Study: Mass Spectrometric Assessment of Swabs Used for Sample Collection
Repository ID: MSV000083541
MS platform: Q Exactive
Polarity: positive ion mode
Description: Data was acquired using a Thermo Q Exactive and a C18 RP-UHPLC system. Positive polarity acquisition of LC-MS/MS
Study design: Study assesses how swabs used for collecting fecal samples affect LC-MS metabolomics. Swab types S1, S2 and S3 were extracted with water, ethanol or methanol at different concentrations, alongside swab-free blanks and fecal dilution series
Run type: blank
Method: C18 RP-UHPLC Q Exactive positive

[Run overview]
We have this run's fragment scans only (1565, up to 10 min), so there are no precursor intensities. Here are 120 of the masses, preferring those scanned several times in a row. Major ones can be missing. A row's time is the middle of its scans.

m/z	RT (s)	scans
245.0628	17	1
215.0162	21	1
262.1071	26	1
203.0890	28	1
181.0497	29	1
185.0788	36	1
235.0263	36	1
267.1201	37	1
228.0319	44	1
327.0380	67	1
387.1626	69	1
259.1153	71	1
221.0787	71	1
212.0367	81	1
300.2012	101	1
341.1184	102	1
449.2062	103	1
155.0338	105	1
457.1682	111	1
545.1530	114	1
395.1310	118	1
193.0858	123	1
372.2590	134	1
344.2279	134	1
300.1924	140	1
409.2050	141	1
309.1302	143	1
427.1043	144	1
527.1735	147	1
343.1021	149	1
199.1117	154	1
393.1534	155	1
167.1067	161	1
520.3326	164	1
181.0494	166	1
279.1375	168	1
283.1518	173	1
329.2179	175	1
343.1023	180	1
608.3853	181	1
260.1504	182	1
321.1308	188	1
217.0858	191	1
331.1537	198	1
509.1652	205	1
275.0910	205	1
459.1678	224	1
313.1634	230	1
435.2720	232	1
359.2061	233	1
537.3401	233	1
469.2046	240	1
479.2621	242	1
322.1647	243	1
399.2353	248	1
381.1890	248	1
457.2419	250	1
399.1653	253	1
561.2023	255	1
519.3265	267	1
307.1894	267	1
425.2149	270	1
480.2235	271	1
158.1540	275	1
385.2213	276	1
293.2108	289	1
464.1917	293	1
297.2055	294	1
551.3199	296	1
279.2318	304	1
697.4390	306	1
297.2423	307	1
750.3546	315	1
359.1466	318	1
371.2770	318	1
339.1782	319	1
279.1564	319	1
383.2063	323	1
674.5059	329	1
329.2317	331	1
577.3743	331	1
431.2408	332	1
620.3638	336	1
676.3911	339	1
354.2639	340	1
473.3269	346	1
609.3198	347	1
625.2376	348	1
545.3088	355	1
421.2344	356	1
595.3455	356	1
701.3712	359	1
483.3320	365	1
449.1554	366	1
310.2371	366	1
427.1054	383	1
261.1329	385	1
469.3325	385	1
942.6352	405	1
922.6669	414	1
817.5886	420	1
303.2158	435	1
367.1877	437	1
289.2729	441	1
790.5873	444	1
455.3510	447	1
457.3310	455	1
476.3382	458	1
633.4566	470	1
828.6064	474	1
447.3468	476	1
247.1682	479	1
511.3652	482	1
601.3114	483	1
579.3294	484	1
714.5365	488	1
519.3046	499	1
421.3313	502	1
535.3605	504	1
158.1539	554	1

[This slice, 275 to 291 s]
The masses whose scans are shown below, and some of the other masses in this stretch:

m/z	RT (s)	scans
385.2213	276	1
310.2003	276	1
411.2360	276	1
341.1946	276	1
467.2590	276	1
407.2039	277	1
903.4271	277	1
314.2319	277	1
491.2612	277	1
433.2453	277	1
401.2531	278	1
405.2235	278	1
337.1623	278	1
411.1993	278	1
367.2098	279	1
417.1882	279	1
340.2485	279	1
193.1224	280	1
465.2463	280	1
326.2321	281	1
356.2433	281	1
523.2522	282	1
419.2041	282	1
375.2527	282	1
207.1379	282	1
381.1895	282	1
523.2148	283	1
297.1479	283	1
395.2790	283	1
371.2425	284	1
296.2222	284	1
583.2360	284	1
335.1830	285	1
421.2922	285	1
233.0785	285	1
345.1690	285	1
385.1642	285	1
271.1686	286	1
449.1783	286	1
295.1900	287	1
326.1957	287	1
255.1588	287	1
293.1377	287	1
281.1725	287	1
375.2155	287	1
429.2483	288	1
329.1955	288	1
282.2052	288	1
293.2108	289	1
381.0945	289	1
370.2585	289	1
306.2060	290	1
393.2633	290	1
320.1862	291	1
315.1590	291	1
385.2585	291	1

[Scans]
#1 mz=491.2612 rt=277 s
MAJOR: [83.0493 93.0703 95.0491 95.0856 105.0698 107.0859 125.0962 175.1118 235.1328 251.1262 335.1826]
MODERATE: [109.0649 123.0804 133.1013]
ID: By mass alone: 133.1013 C10H13+, 125.0962 C8H13O+, 123.0804 C8H11O+, 109.0649 C7H9O+, 107.0859 C8H11+, 105.0698 C8H9+, 95.0856 C7H11+, 95.0491 C6H7O+, 93.0703 C7H9+, 83.0493 C5H7O+.

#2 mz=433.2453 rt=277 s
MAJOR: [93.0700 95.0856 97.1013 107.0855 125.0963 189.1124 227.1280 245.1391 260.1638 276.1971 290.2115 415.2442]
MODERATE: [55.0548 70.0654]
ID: By mass alone: 125.0963 C8H13O+, 107.0855 C8H11+, 97.1013 C7H13+, 95.0856 C7H11+, 93.0700 C7H9+, 70.0654 C4H8N+, 55.0548 C4H7+. Often a marker: 70.0654 (proline immonium); isomers are possible.

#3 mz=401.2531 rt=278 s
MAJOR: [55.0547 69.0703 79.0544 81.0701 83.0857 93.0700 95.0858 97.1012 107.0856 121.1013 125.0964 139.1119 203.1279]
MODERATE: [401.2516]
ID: C21H37O7+; most likely C21H36O7 as [M+H]+. No structure assigned. A better scan would help confirm this. Confidence 0.72.
Peak assignments:
  m/z 55.0547 C4H7+
  m/z 69.0703 C5H9+
  m/z 79.0544 C6H7+
  m/z 81.0701 C6H9+
  m/z 83.0857 C6H11+
  m/z 93.0700 C7H9+
  m/z 95.0858 C7H11+
  m/z 97.1012 C7H13+
  m/z 107.0856 C8H11+
  m/z 121.1013 C9H13+
  m/z 125.0964 C8H13O+
  m/z 139.1119 C9H15O+
  m/z 203.1279 C10H19O4+ loss of C11H18O3
  m/z 401.2516 C21H37O7+ (precursor)

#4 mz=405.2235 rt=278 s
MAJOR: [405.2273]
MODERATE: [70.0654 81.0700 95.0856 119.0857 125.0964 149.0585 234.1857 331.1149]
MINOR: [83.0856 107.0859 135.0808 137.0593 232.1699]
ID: By mass alone: 135.0808 C9H11O+, 125.0964 C8H13O+, 119.0857 C9H11+, 107.0859 C8H11+, 95.0856 C7H11+, 83.0856 C6H11+, 81.0700 C6H9+, 70.0654 C4H8N+. Often a marker: 70.0654 (proline immonium); isomers are possible. Ranked ion formulas (unconfirmed): C18H33N2O8+, score 0.16.

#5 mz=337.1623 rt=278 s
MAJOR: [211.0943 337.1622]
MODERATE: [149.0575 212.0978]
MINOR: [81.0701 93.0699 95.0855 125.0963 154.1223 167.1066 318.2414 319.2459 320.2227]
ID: C16H26NaO6+; most likely C16H26O6 as [M+Na]+. No structure assigned. Confidence 0.83.
Peak assignments:
  m/z 93.0699 C7H9+
  m/z 125.0963 C8H13O+
  m/z 149.0575 C7H10NaO2+ loss of C9H16O4
  m/z 211.0943 C9H16NaO4+ loss of C7H10O2
  m/z 337.1622 C16H26NaO6+ (precursor)

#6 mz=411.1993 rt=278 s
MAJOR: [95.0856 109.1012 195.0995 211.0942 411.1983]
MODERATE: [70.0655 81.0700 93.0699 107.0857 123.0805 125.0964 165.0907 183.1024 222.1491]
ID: By mass alone: 125.0964 C8H13O+, 123.0805 C8H11O+, 109.1012 C8H13+, 107.0857 C8H11+, 95.0856 C7H11+, 93.0699 C7H9+, 81.0700 C6H9+, 70.0655 C4H8N+. Often a marker: 70.0655 (proline immonium); isomers are possible.

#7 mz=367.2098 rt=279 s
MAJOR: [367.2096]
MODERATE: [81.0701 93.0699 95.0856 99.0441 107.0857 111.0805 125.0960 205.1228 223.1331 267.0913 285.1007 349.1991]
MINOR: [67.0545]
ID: Precursor loses H2O to 349.1991. By mass alone: 125.0960 C8H13O+, 111.0805 C7H11O+, 107.0857 C8H11+, 99.0441 C5H7O2+, 95.0856 C7H11+, 93.0699 C7H9+, 81.0701 C6H9+, 67.0545 C5H7+.

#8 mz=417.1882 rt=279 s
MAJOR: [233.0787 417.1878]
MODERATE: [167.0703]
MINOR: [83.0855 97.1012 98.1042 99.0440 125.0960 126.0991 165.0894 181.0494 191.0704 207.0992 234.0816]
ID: Best ion formula, uncertain: C21H30NaO7+. Confidence 0.82.
Peak assignments:
  m/z 83.0855 C6H11+
  m/z 97.1012 C7H13+
  m/z 99.0440 C5H7O2+
  m/z 125.0960 C8H13O+
  m/z 165.0894 C8H14NaO2+
  m/z 167.0703 C9H11O3+
  m/z 181.0494 C9H9O4+
  m/z 191.0704 C11H11O3+
  m/z 207.0992 C10H16NaO3+
  m/z 233.0787 C11H14NaO4+ loss of C10H16O3
  m/z 417.1878 C21H30NaO7+ (precursor)

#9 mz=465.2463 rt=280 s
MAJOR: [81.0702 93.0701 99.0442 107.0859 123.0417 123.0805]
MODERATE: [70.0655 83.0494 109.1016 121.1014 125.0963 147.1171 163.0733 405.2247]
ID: Precursor loses C2H4O2 to 405.2247. By mass alone: 147.1171 C11H15+, 125.0963 C8H13O+, 123.0805 C8H11O+, 121.1014 C9H13+, 109.1016 C8H13+, 107.0859 C8H11+, 99.0442 C5H7O2+, 93.0701 C7H9+, 83.0494 C5H7O+, 81.0702 C6H9+, 70.0655 C4H8N+. Often a marker: 70.0655 (proline immonium); isomers are possible.

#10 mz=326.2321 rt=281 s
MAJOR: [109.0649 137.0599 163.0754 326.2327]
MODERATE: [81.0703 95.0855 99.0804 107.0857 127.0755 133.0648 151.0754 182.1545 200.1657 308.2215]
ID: The ion is C18H32NO4+. Confidence 0.99.
Peak assignments:
  m/z 81.0703 C6H9+
  m/z 95.0855 C7H11+
  m/z 99.0804 C6H11O+
  m/z 107.0857 C8H11+
  m/z 109.0649 C7H9O+
  m/z 127.0755 C7H11O2+ loss of C11H21NO2
  m/z 133.0648 C9H9O+
  m/z 137.0599 C8H9O2+ loss of C10H23NO2
  m/z 151.0754 C9H11O2+ loss of C9H21NO2
  m/z 163.0754 C10H11O2+
  m/z 182.1545 C11H20NO+ loss of C7H12O3
  m/z 308.2215 C18H30NO3+ loss of H2O
  m/z 326.2327 C18H32NO4+ (precursor)

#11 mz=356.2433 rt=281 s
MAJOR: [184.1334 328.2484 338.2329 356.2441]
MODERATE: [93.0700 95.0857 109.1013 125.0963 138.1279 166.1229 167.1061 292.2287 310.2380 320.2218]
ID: The ion is C19H34NO5+. Confidence 0.98.
Peak assignments:
  m/z 93.0700 C7H9+
  m/z 95.0857 C7H11+
  m/z 109.1013 C8H13+
  m/z 125.0963 C8H13O+
  m/z 138.1279 C9H16N+
  m/z 166.1229 C10H16NO+ loss of C9H18O4
  m/z 167.1061 C10H15O2+ loss of C9H19NO3
  m/z 184.1334 C10H18NO2+ loss of C9H16O3
  m/z 310.2380 C18H32NO3+ loss of CH2O2
  m/z 320.2218 C19H30NO3+ loss of 2 H2O
  m/z 328.2484 C18H34NO4+ loss of CO
  m/z 338.2329 C19H32NO4+ loss of H2O
  m/z 356.2441 C19H34NO5+ (precursor)

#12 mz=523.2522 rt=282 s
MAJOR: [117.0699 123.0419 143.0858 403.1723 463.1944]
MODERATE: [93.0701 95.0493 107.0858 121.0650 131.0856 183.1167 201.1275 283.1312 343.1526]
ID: By mass alone: 143.0858 C11H11+, 131.0856 C10H11+, 121.0650 C8H9O+, 117.0699 C9H9+, 107.0858 C8H11+, 95.0493 C6H7O+, 93.0701 C7H9+. Ranked ion formulas (unconfirmed): C25H40NaO10+, score 0.13.

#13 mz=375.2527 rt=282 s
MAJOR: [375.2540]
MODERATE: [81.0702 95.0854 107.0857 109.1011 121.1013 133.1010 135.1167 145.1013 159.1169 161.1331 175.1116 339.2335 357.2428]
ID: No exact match. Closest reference: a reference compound, CC1CCC2(CO)C(C(=O)O)=CCCC2C1(C)CCC(CO)CCO ([M+H-2H2O]+ 319.2268), shifted by +56.0262 (+C3H4O). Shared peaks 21, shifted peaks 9. Ion formula C23H35O4+. Treat the relationship as a lead only.
Peak assignments:
  m/z 81.0702 C6H9+
  m/z 95.0854 C7H11+
  m/z 107.0857 C8H11+
  m/z 109.1011 C8H13+
  m/z 121.1013 C9H13+
  m/z 133.1010 C10H13+
  m/z 135.1167 C10H15+
  m/z 145.1013 C11H13+
  m/z 159.1169 C12H15+
  m/z 161.1331 C12H17+
  m/z 175.1116 C12H15O+
  m/z 339.2335 C23H31O2+ loss of 2 H2O
  m/z 357.2428 C23H33O3+ loss of H2O
  m/z 375.2540 C23H35O4+ (precursor)

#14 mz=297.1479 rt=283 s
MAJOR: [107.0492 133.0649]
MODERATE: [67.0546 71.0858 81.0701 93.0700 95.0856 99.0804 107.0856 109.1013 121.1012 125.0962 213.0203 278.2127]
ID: Best ion formula, uncertain: C19H21O3+. Confidence 0.66.
Peak assignments:
  m/z 67.0546 C5H7+
  m/z 71.0858 C5H11+
  m/z 81.0701 C6H9+
  m/z 93.0700 C7H9+
  m/z 95.0856 C7H11+
  m/z 99.0804 C6H11O+ loss of C13H10O2
  m/z 107.0492 C7H7O+ loss of C12H14O2
  m/z 107.0856 C8H11+ loss of C11H10O3
  m/z 109.1013 C8H13+ loss of C11H8O3
  m/z 121.1012 C9H13+ loss of C10H8O3
  m/z 125.0962 C8H13O+ loss of C11H8O2
  m/z 133.0649 C9H9O+ loss of C10H12O2

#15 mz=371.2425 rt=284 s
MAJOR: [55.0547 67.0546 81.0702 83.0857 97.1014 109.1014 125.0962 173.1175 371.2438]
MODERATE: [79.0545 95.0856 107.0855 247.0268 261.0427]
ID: C20H35O6+; most likely C20H34O6 as [M+H]+. No structure assigned. Confidence 0.78.
Peak assignments:
  m/z 55.0547 C4H7+
  m/z 67.0546 C5H7+
  m/z 79.0545 C6H7+
  m/z 81.0702 C6H9+
  m/z 83.0857 C6H11+
  m/z 95.0856 C7H11+
  m/z 97.1014 C7H13+
  m/z 107.0855 C8H11+
  m/z 109.1014 C8H13+
  m/z 125.0962 C8H13O+
  m/z 173.1175 C9H17O3+ loss of C11H18O3
  m/z 371.2438 C20H35O6+ (precursor)

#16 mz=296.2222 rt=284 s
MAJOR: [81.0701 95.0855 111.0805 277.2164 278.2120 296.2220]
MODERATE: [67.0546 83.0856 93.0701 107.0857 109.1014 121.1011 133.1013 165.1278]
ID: The ion is C17H30NO3+. Confidence 0.99.
Peak assignments:
  m/z 67.0546 C5H7+
  m/z 81.0701 C6H9+
  m/z 83.0856 C6H11+
  m/z 93.0701 C7H9+
  m/z 95.0855 C7H11+
  m/z 107.0857 C8H11+ loss of C9H19NO3
  m/z 109.1014 C8H13+ loss of C9H17NO3
  m/z 111.0805 C7H11O+ loss of C10H19NO2
  m/z 121.1011 C9H13+ loss of C8H17NO3
  m/z 133.1013 C10H13+ loss of C7H17NO3
  m/z 165.1278 C11H17O+ loss of C6H13NO2
  m/z 278.2120 C17H28NO2+ loss of H2O
  m/z 296.2220 C17H30NO3+ (precursor)

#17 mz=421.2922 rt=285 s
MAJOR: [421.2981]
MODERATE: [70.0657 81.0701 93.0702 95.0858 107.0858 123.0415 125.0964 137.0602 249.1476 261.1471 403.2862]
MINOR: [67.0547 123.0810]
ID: By mass alone: 137.0602 C8H9O2+, 125.0964 C8H13O+, 123.0810 C8H11O+, 107.0858 C8H11+, 95.0858 C7H11+, 93.0702 C7H9+, 81.0701 C6H9+, 70.0657 C4H8N+, 67.0547 C5H7+. Often a marker: 70.0657 (proline immonium); isomers are possible.

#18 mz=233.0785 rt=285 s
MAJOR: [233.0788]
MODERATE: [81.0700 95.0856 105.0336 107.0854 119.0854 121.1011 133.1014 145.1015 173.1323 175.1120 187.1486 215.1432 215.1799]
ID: Best ion formula, uncertain: C11H14NaO4+. Confidence 0.59.
Peak assignments:
  m/z 81.0700 C6H9+ loss of C5H5NaO4
  m/z 95.0856 C7H11+ loss of C4H3NaO4
  m/z 105.0336 C7H5O+ loss of C4H9NaO3
  m/z 107.0854 C8H11+ loss of C3H3NaO4
  m/z 119.0854 C9H11+ loss of C2H3NaO4
  m/z 121.1011 C9H13+ loss of C2HNaO4
  m/z 233.0788 C11H14NaO4+ (precursor)

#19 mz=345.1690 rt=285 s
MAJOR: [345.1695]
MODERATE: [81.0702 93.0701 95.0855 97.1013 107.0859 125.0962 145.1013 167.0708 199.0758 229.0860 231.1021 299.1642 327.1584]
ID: The ion is C20H25O5+. Confidence 0.99.
Peak assignments:
  m/z 81.0702 C6H9+
  m/z 93.0701 C7H9+
  m/z 95.0855 C7H11+
  m/z 97.1013 C7H13+
  m/z 107.0859 C8H11+
  m/z 125.0962 C8H13O+
  m/z 145.1013 C11H13+
  m/z 167.0708 C9H11O3+ loss of C11H14O2
  m/z 199.0758 C13H11O2+ loss of C7H14O3
  m/z 229.0860 C14H13O3+ loss of C6H12O2
  m/z 231.1021 C14H15O3+ loss of C6H10O2
  m/z 299.1642 C19H23O3+ loss of CH2O2
  m/z 327.1584 C20H23O4+ loss of H2O
  m/z 345.1695 C20H25O5+ (precursor)

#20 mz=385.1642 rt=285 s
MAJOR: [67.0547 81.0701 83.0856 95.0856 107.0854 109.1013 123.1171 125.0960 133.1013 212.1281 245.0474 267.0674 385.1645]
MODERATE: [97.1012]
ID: By mass alone: 133.1013 C10H13+, 125.0960 C8H13O+, 123.1171 C9H15+, 109.1013 C8H13+, 107.0854 C8H11+, 97.1012 C7H13+, 95.0856 C7H11+, 83.0856 C6H11+, 81.0701 C6H9+, 67.0547 C5H7+.

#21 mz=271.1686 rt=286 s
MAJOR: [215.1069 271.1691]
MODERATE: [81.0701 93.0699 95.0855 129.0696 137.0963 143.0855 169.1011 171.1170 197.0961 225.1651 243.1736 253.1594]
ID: The ion is C18H23O2+. Confidence 0.99.
Peak assignments:
  m/z 81.0701 C6H9+ loss of C12H14O2
  m/z 93.0699 C7H9+ loss of C11H14O2
  m/z 95.0855 C7H11+ loss of C11H12O2
  m/z 129.0696 C10H9+ loss of C8H14O2
  m/z 137.0963 C9H13O+ loss of C9H10O
  m/z 143.0855 C11H11+ loss of C7H12O2
  m/z 169.1011 C13H13+ loss of C5H10O2
  m/z 171.1170 C13H15+ loss of C5H8O2
  m/z 197.0961 C14H13O+ loss of C4H10O
  m/z 215.1069 C14H15O2+ loss of C4H8
  m/z 243.1736 C17H23O+ loss of CO
  m/z 253.1594 C18H21O+ loss of H2O
  m/z 271.1691 C18H23O2+ (precursor)

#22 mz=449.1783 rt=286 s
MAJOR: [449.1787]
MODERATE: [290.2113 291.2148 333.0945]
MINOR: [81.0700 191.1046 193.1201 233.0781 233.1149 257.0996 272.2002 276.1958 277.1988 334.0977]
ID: Best ion formula, uncertain: C21H30NaO9+. A better scan would help confirm this.

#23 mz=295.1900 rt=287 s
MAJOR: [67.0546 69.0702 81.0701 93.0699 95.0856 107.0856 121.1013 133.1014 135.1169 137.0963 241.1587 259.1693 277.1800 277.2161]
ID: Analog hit: FA 18:2;O3 | [M+H-H2O]+ | delta -16.0313 | -CH4. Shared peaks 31, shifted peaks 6. That gives C17H27O4+. The scaffold is a hypothesis.
Peak assignments:
  m/z 67.0546 C5H7+
  m/z 69.0702 C5H9+
  m/z 81.0701 C6H9+
  m/z 93.0699 C7H9+
  m/z 95.0856 C7H11+
  m/z 107.0856 C8H11+ loss of C9H16O4
  m/z 121.1013 C9H13+ loss of C8H14O4
  m/z 133.1014 C10H13+ loss of C7H14O4
  m/z 135.1169 C10H15+ loss of C7H12O4
  m/z 137.0963 C9H13O+ loss of C8H14O3
  m/z 241.1587 C17H21O+ loss of 3 H2O
  m/z 259.1693 C17H23O2+ loss of 2 H2O
  m/z 277.1800 C17H25O3+ loss of H2O

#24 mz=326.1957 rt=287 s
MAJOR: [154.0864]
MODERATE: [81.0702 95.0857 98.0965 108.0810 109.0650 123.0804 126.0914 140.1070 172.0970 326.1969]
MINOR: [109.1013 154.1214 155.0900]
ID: Best ion formula, uncertain: C17H28NO5+. Confidence 0.78.
Peak assignments:
  m/z 81.0702 C6H9+
  m/z 95.0857 C7H11+
  m/z 98.0965 C6H12N+
  m/z 108.0810 C7H10N+
  m/z 109.0650 C7H9O+
  m/z 123.0804 C8H11O+
  m/z 126.0914 C7H12NO+
  m/z 140.1070 C8H14NO+ loss of C9H14O4
  m/z 154.0864 C8H12NO2+ loss of C9H16O3
  m/z 172.0970 C8H14NO3+ loss of C9H14O2
  m/z 326.1969 C17H28NO5+ (precursor)

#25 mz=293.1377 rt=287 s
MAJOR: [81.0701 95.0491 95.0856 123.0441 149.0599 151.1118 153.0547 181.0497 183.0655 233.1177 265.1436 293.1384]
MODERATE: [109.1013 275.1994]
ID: The ion is C16H21O5+. Confidence 0.99.
Peak assignments:
  m/z 81.0701 C6H9+
  m/z 95.0491 C6H7O+ loss of C10H14O4
  m/z 95.0856 C7H11+ loss of C9H10O5
  m/z 109.1013 C8H13+ loss of C8H8O5
  m/z 123.0441 C7H7O2+ loss of C9H14O3
  m/z 149.0599 C9H9O2+ loss of C7H12O3
  m/z 151.1118 C10H15O+ loss of C6H6O4
  m/z 153.0547 C8H9O3+ loss of C8H12O2
  m/z 181.0497 C9H9O4+ loss of C7H12O
  m/z 183.0655 C9H11O4+ loss of C7H10O
  m/z 233.1177 C14H17O3+ loss of C2H4O2
  m/z 265.1436 C15H21O4+ loss of CO
  m/z 293.1384 C16H21O5+ (precursor)

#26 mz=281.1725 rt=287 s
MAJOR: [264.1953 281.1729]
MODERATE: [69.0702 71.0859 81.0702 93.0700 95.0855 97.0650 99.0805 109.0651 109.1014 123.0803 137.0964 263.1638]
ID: The ion is C14H26NaO4+. A better scan would help confirm this. Confidence 0.90.
Peak assignments:
  m/z 69.0702 C5H9+
  m/z 71.0859 C5H11+
  m/z 81.0702 C6H9+
  m/z 93.0700 C7H9+
  m/z 95.0855 C7H11+ loss of C7H15NaO4
  m/z 97.0650 C6H9O+ loss of C8H17NaO3
  m/z 99.0805 C6H11O+ loss of C8H15NaO3
  m/z 109.0651 C7H9O+
  m/z 109.1014 C8H13+ loss of C6H13NaO4
  m/z 123.0803 C8H11O+
  m/z 137.0964 C9H13O+
  m/z 281.1729 C14H26NaO4+ (precursor)
Structure candidates for C14H26O4 [M+Na]+, most likely first:
  Tetradecanedioic acid, O=C(O)CCCCCCCCCCCCC(=O)O (0.14)
  something else (0.86)

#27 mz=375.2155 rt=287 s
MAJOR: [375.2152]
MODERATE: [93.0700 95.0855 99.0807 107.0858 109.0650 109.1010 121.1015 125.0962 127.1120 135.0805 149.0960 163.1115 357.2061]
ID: Precursor ion composition C22H31O5+; no structure assigned.
Peak assignments:
  m/z 93.0700 C7H9+
  m/z 95.0855 C7H11+
  m/z 99.0807 C6H11O+
  m/z 107.0858 C8H11+
  m/z 109.0650 C7H9O+
  m/z 109.1010 C8H13+
  m/z 121.1015 C9H13+
  m/z 125.0962 C8H13O+
  m/z 127.1120 C8H15O+
  m/z 135.0805 C9H11O+
  m/z 149.0960 C10H13O+
  m/z 163.1115 C11H15O+
  m/z 357.2061 C22H29O4+ loss of H2O
  m/z 375.2152 C22H31O5+ (precursor)

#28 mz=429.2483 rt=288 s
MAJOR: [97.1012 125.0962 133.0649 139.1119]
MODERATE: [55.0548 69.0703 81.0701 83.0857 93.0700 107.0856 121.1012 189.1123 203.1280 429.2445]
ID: The ion is C22H37O8+. A better scan would help confirm this. Confidence 0.96.
Peak assignments:
  m/z 55.0548 C4H7+
  m/z 69.0703 C5H9+
  m/z 81.0701 C6H9+
  m/z 83.0857 C6H11+
  m/z 93.0700 C7H9+
  m/z 97.1012 C7H13+
  m/z 107.0856 C8H11+
  m/z 121.1012 C9H13+
  m/z 125.0962 C8H13O+
  m/z 133.0649 C9H9O+
  m/z 139.1119 C9H15O+
  m/z 189.1123 C9H17O4+
  m/z 203.1280 C10H19O4+
  m/z 429.2445 C22H37O8+ (precursor)

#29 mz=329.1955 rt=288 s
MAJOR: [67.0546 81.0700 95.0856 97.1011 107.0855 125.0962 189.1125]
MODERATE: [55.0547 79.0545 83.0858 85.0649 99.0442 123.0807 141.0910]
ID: C17H29O6+; most likely C17H28O6 as [M+H]+. No structure assigned. Confidence 0.79.
Peak assignments:
  m/z 55.0547 C4H7+
  m/z 67.0546 C5H7+
  m/z 79.0545 C6H7+
  m/z 81.0700 C6H9+
  m/z 83.0858 C6H11+
  m/z 85.0649 C5H9O+
  m/z 95.0856 C7H11+
  m/z 97.1011 C7H13+
  m/z 99.0442 C5H7O2+
  m/z 107.0855 C8H11+
  m/z 123.0807 C8H11O+
  m/z 125.0962 C8H13O+
  m/z 141.0910 C8H13O2+ loss of C9H16O4
  m/z 189.1125 C9H17O4+ loss of C8H12O2

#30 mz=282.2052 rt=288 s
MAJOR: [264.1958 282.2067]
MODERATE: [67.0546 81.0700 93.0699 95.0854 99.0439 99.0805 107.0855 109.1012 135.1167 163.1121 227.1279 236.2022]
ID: Best ion formula, uncertain: C16H28NO3+. Confidence 0.77.
Peak assignments:
  m/z 67.0546 C5H7+
  m/z 81.0700 C6H9+
  m/z 93.0699 C7H9+ loss of C9H19NO3
  m/z 95.0854 C7H11+ loss of C9H17NO3
  m/z 99.0439 C5H7O2+ loss of C11H21NO
  m/z 99.0805 C6H11O+ loss of C10H17NO2
  m/z 107.0855 C8H11+ loss of C8H17NO3
  m/z 109.1012 C8H13+ loss of C8H15NO3
  m/z 135.1167 C10H15+ loss of C6H13NO3
  m/z 163.1121 C11H15O+ loss of C5H13NO2
  m/z 264.1958 C16H26NO2+ loss of H2O
  m/z 282.2067 C16H28NO3+ (precursor)

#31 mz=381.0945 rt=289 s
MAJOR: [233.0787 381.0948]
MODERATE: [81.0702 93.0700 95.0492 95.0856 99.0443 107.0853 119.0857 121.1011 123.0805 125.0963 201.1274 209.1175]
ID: Ranked ion formulas (unconfirmed): C14H22O10P+, score 0.67; C19H18NaO7+, score 0.20. Under C14H22O10P+: fragment formulas: 233.0787 C6H18O7P+, 209.1175 C12H17O3+, 201.1274 C14H17O+, 125.0963 C8H13O+, 123.0805 C8H11O+, 121.1011 C9H13+, 119.0857 C9H11+, 107.0853 C8H11+, 99.0443 C5H7O2+, 95.0856 C7H11+, 95.0492 C6H7O+, 93.0700 C7H9+, 81.0702 C6H9+.

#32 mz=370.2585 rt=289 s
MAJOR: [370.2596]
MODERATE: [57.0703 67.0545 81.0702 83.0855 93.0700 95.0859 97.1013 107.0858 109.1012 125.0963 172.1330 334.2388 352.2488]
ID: The ion is C20H36NO5+. Confidence 0.98.
Peak assignments:
  m/z 57.0703 C4H9+
  m/z 67.0545 C5H7+
  m/z 81.0702 C6H9+
  m/z 83.0855 C6H11+
  m/z 93.0700 C7H9+
  m/z 95.0859 C7H11+
  m/z 97.1013 C7H13+
  m/z 107.0858 C8H11+
  m/z 109.1012 C8H13+
  m/z 125.0963 C8H13O+
  m/z 172.1330 C9H18NO2+ loss of C11H18O3
  m/z 334.2388 C20H32NO3+ loss of 2 H2O
  m/z 352.2488 C20H34NO4+ loss of H2O
  m/z 370.2596 C20H36NO5+ (precursor)

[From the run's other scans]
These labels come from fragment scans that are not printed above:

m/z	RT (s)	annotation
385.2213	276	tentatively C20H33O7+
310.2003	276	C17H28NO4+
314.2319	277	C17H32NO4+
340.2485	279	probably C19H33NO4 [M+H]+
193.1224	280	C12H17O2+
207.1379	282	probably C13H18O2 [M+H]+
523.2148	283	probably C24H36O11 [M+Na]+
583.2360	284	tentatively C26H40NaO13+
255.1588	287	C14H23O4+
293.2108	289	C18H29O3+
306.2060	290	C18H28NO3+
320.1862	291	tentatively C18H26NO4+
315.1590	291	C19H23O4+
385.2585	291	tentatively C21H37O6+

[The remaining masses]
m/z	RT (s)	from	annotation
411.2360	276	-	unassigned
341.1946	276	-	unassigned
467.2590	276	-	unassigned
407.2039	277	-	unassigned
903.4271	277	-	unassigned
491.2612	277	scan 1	unassigned
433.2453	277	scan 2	unassigned
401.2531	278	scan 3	probably C21H36O7 [M+H]+
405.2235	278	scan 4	unassigned
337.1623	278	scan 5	probably C16H26O6 [M+Na]+
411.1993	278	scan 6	unassigned
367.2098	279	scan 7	unassigned
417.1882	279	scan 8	tentatively C21H30NaO7+
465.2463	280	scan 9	unassigned
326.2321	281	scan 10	C18H32NO4+
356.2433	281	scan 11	C19H34NO5+
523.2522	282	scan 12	unassigned
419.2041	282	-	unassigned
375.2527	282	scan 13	C23H35O4+
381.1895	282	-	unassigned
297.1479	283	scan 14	tentatively C19H21O3+
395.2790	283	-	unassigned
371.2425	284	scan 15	probably C20H34O6 [M+H]+
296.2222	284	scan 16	C17H30NO3+
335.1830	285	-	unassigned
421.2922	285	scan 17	unassigned
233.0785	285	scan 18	tentatively C11H14NaO4+
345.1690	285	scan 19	C20H25O5+
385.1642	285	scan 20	unassigned
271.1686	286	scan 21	C18H23O2+
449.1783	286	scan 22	tentatively C21H30NaO9+
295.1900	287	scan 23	C17H27O4+
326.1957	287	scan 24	tentatively C17H28NO5+
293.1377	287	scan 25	C16H21O5+
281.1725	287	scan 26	probably C14H26NaO4+
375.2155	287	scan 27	C22H31O5+
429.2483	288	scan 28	probably C22H37O8+
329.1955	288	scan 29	probably C17H28O6 [M+H]+
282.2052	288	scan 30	tentatively C16H28NO3+
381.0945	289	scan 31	unassigned
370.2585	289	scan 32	C20H36NO5+
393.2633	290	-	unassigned